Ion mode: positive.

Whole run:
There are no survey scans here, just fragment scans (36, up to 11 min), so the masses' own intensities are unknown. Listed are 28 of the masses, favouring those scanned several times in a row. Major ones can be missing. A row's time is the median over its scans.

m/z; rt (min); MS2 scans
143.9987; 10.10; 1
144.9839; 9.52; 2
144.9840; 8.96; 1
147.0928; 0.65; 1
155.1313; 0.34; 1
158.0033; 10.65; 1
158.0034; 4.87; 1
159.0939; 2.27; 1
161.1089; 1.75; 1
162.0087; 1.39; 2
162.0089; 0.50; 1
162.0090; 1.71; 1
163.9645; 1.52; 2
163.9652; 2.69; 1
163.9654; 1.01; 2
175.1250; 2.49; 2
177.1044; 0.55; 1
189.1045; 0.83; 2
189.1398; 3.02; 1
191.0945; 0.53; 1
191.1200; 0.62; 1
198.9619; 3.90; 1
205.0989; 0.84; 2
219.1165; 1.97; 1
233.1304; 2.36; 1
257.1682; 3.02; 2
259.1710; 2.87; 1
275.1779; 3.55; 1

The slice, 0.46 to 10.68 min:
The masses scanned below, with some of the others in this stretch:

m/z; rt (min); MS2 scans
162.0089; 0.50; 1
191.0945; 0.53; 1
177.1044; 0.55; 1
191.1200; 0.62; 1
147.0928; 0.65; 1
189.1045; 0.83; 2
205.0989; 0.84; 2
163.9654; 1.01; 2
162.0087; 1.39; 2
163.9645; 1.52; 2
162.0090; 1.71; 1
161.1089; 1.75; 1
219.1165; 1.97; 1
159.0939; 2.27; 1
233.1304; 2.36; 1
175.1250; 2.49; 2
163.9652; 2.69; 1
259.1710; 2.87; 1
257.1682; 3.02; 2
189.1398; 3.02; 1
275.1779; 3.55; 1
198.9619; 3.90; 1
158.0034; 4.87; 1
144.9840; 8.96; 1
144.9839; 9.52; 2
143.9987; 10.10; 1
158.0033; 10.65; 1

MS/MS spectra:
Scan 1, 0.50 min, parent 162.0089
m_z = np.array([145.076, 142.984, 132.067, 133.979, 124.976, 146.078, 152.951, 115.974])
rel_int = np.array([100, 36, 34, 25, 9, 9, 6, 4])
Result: Likely inorganic or metal-containing ion. A better scan would help confirm this.

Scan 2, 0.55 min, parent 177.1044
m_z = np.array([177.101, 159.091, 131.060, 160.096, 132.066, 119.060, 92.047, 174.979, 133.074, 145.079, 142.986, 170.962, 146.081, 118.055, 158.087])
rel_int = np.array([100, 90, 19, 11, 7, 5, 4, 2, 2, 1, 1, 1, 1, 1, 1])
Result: Ion formula probably C10H13N2O+. A better scan would help confirm this.
Ranked candidates for C10H12N2O [M+H]+: 3-(1H-benzimidazol-2-yl)propan-1-ol, OCCCc1nc2ccccc2[nH]1, p=0.24; something else, p=0.76
Peaks: m/z 177.101 precursor; m/z 159.091 C10H11N2+ (loss of H2O); m/z 131.060 C8H7N2+ (loss of C2H6O); m/z 119.060 C7H7N2+ (loss of C3H6O)

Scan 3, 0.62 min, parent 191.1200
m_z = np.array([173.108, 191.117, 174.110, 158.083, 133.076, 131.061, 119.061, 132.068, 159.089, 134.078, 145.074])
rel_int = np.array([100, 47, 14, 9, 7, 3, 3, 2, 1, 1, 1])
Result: [M+H]+ of C11H14N2O; best candidate, uncertain: 1-(1H-benzimidazol-2-yl)-2-methylpropan-2-ol, CC(C)(O)Cc1nc2ccccc2[nH]1.
Ranked candidates for C11H14N2O [M+H]+: 1-(1H-benzimidazol-2-yl)-2-methylpropan-2-ol, CC(C)(O)Cc1nc2ccccc2[nH]1, p=0.53; 1-(1H-benzimidazol-2-yl)-2-methylpropan-1-ol, CC(C)C(O)c1nc2ccccc2[nH]1, p=0.04; something else, p=0.43
Peaks: m/z 191.117 precursor; m/z 173.108 C11H13N2+ (loss of H2O); m/z 133.076 C8H9N2+ (loss of C3H6O)

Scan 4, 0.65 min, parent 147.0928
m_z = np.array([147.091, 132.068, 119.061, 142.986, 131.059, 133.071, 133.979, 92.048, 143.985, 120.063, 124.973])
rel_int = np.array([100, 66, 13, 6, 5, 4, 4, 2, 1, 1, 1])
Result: [M+H]+ of C9H10N2; a weak lead is 2-Ethylbenzimidazole, CCc1nc2ccccc2[nH]1 or something close to it.
Ranked candidates for C9H10N2 [M+H]+: 2-Ethylbenzimidazole, CCc1nc2ccccc2[nH]1, p=0.41; something else, p=0.59
Peaks: m/z 147.091 precursor; m/z 131.059 C8H7N2+ (loss of CH4); m/z 119.061 C7H7N2+ (loss of C2H4)

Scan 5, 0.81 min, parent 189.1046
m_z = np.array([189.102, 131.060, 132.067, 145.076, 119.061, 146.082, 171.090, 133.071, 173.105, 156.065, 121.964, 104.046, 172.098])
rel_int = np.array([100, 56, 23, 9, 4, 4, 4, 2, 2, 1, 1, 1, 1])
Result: [M+H]+ of C11H12N2O; best candidate, uncertain: 4-(1H-benzimidazol-2-yl)butan-2-one, CC(=O)CCc1nc2ccccc2[nH]1.
Ranked candidates for C11H12N2O [M+H]+: 4-(1H-benzimidazol-2-yl)butan-2-one, CC(=O)CCc1nc2ccccc2[nH]1, p=0.62; 3-methyl-3,4-dihydro-1H-[1,4]oxazino[4,3-a]benzimidazole, CC1Cn2c(nc3ccccc32)CO1, p=0.03; something else, p=0.35
Peaks: m/z 189.102 precursor; m/z 171.090 C11H11N2+ (loss of H2O); m/z 145.076 C9H9N2+ (loss of C2H4O); m/z 131.060 C8H7N2+ (loss of C3H6O); m/z 119.061 C7H7N2+ (loss of C4H6O)

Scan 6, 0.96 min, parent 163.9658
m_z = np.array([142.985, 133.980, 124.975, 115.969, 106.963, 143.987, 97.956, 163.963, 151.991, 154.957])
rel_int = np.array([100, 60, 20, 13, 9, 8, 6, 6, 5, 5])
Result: Likely inorganic or metal-containing ion.

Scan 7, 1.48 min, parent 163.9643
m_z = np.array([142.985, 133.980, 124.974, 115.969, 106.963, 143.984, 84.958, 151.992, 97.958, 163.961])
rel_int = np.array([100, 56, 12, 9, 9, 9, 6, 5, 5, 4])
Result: Likely inorganic or metal-containing ion.

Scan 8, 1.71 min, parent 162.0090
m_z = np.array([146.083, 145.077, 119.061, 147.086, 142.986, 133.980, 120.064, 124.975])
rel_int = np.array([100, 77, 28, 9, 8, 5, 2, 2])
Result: Likely inorganic or metal-containing ion. A better scan would help confirm this.

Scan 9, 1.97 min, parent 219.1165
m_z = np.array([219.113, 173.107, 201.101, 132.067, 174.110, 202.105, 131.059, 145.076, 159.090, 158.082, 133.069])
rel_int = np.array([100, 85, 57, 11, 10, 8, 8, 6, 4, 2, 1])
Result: [M+H]+ of C12H14N2O2; best candidate, uncertain: 5-(1H-benzimidazol-2-yl)pentanoic acid, O=C(O)CCCCc1nc2ccccc2[nH]1.
Ranked candidates for C12H14N2O2 [M+H]+: 5-(1H-benzimidazol-2-yl)pentanoic acid, O=C(O)CCCCc1nc2ccccc2[nH]1, p=0.54; 5-pyrazolo[1,5-a]pyridin-2-ylpentanoic acid, O=C(O)CCCCc1cc2ccccn2n1, p=0.03; something else, p=0.43
Peaks: m/z 219.113 precursor; m/z 201.101 C12H13N2O+ (loss of H2O); m/z 173.107 C11H13N2+ (loss of CH2O2); m/z 159.090 C10H11N2+ (loss of C2H4O2); m/z 145.076 C9H9N2+ (loss of C3H6O2); m/z 131.059 C8H7N2+ (loss of C4H8O2)

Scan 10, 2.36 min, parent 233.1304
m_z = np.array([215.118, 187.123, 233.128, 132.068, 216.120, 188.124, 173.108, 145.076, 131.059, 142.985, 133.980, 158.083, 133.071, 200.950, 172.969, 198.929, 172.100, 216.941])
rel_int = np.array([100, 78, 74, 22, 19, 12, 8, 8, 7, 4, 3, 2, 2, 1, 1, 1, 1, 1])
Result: [M+H]+ of C13H16N2O2; a weak lead is Pirmagrel, O=C(O)CCCCCc1cccc2cncn12 or something close to it.
Ranked candidates for C13H16N2O2 [M+H]+: Pirmagrel, O=C(O)CCCCCc1cccc2cncn12, p=0.48; something else, p=0.52
Peaks: m/z 233.128 precursor; m/z 215.118 C13H15N2O+ (loss of H2O); m/z 187.123 C12H15N2+ (loss of CH2O2); m/z 173.108 C11H13N2+ (loss of C2H4O2); m/z 145.076 C9H9N2+ (loss of C4H8O2); m/z 131.059 C8H7N2+

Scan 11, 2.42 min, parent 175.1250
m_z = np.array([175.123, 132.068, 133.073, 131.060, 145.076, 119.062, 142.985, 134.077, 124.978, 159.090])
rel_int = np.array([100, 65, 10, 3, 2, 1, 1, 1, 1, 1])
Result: [M+H]+ of C11H14N2, probably 2-Butyl-1H-benzimidazole, CCCCc1nc2ccccc2[nH]1.
Ranked candidates for C11H14N2 [M+H]+: 2-Butyl-1H-benzimidazole, CCCCc1nc2ccccc2[nH]1, p=0.81; something else, p=0.19
Peaks: m/z 175.123 precursor; m/z 131.060 C8H7N2+ (loss of C3H8)

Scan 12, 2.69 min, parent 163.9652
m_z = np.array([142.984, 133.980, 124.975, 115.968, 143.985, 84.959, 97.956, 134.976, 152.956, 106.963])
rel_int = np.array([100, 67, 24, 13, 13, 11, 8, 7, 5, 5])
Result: Likely inorganic or metal-containing ion.

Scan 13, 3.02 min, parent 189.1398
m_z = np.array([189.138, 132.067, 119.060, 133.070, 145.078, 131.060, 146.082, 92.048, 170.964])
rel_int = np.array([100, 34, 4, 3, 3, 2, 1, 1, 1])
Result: [M+H]+ of C12H16N2; a weak lead is 2-pentyl-1H-benzimidazole, CCCCCc1nc2ccccc2[nH]1 or something close to it.
Ranked candidates for C12H16N2 [M+H]+: 2-pentyl-1H-benzimidazole, CCCCCc1nc2ccccc2[nH]1, p=0.30; 2-(3-methylbutyl)-1H-benzimidazole, CC(C)CCc1nc2ccccc2[nH]1, p=0.06; something else, p=0.64
Peaks: m/z 189.138 precursor; m/z 145.078 C9H9N2+ (loss of C3H8); m/z 131.060 C8H7N2+ (loss of C4H10); m/z 119.060 C7H7N2+ (loss of C5H10)

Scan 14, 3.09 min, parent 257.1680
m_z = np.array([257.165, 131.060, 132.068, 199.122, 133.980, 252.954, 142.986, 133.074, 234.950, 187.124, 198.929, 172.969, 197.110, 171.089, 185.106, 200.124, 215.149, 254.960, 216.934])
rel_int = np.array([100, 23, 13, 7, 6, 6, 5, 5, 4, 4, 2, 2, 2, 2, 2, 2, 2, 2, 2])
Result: Candidate ion formulas, none certain: C16H21N2O+ 0.38.

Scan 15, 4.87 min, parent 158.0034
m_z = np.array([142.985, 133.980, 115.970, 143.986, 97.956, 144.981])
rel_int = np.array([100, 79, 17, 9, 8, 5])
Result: Likely inorganic or metal-containing ion.

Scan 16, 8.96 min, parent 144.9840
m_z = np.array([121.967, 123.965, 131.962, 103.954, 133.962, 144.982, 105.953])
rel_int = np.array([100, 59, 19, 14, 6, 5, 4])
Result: Likely inorganic or metal-containing ion. A better scan would help confirm this.

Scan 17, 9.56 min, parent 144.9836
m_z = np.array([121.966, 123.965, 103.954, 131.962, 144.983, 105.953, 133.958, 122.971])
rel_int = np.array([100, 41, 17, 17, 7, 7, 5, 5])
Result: Likely inorganic or metal-containing ion. A better scan would help confirm this.

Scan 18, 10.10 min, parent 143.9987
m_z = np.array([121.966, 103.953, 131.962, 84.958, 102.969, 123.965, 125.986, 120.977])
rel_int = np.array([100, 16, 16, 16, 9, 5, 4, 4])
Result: Likely inorganic or metal-containing ion.

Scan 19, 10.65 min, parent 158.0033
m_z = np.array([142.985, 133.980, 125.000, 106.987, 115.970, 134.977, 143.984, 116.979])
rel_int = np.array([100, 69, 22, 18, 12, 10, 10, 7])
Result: Likely inorganic or metal-containing ion.

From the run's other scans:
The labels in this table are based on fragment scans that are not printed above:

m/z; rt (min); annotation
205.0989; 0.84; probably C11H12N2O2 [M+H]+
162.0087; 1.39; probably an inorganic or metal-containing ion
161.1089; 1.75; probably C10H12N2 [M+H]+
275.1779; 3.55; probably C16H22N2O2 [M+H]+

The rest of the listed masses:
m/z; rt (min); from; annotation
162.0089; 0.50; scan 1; probably an inorganic or metal-containing ion
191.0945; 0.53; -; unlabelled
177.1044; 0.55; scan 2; tentatively C10H13N2O+
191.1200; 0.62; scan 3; tentatively 1-(1H-benzimidazol-2-yl)-2-methylpropan-2-ol, C11H14N2O [M+H]+
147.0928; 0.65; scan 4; tentatively 2-Ethylbenzimidazole or an isomer, C9H10N2 [M+H]+
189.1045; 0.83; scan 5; tentatively 4-(1H-benzimidazol-2-yl)butan-2-one, C11H12N2O [M+H]+
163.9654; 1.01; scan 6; probably an inorganic or metal-containing ion
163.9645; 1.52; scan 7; probably an inorganic or metal-containing ion
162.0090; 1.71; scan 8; probably an inorganic or metal-containing ion
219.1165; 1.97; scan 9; tentatively 5-(1H-benzimidazol-2-yl)pentanoic acid, C12H14N2O2 [M+H]+
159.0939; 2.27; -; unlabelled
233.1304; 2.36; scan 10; tentatively Pirmagrel or an isomer, C13H16N2O2 [M+H]+
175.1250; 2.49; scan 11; likely 2-Butyl-1H-benzimidazole, C11H14N2 [M+H]+
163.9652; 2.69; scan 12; probably an inorganic or metal-containing ion
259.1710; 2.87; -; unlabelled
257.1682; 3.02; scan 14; unlabelled
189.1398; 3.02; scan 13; tentatively 2-pentyl-1H-benzimidazole or an isomer, C12H16N2 [M+H]+
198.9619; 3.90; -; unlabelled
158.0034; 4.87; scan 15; probably an inorganic or metal-containing ion
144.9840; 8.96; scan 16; probably an inorganic or metal-containing ion
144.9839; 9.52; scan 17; probably an inorganic or metal-containing ion
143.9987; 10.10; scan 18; probably an inorganic or metal-containing ion
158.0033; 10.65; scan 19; probably an inorganic or metal-containing ion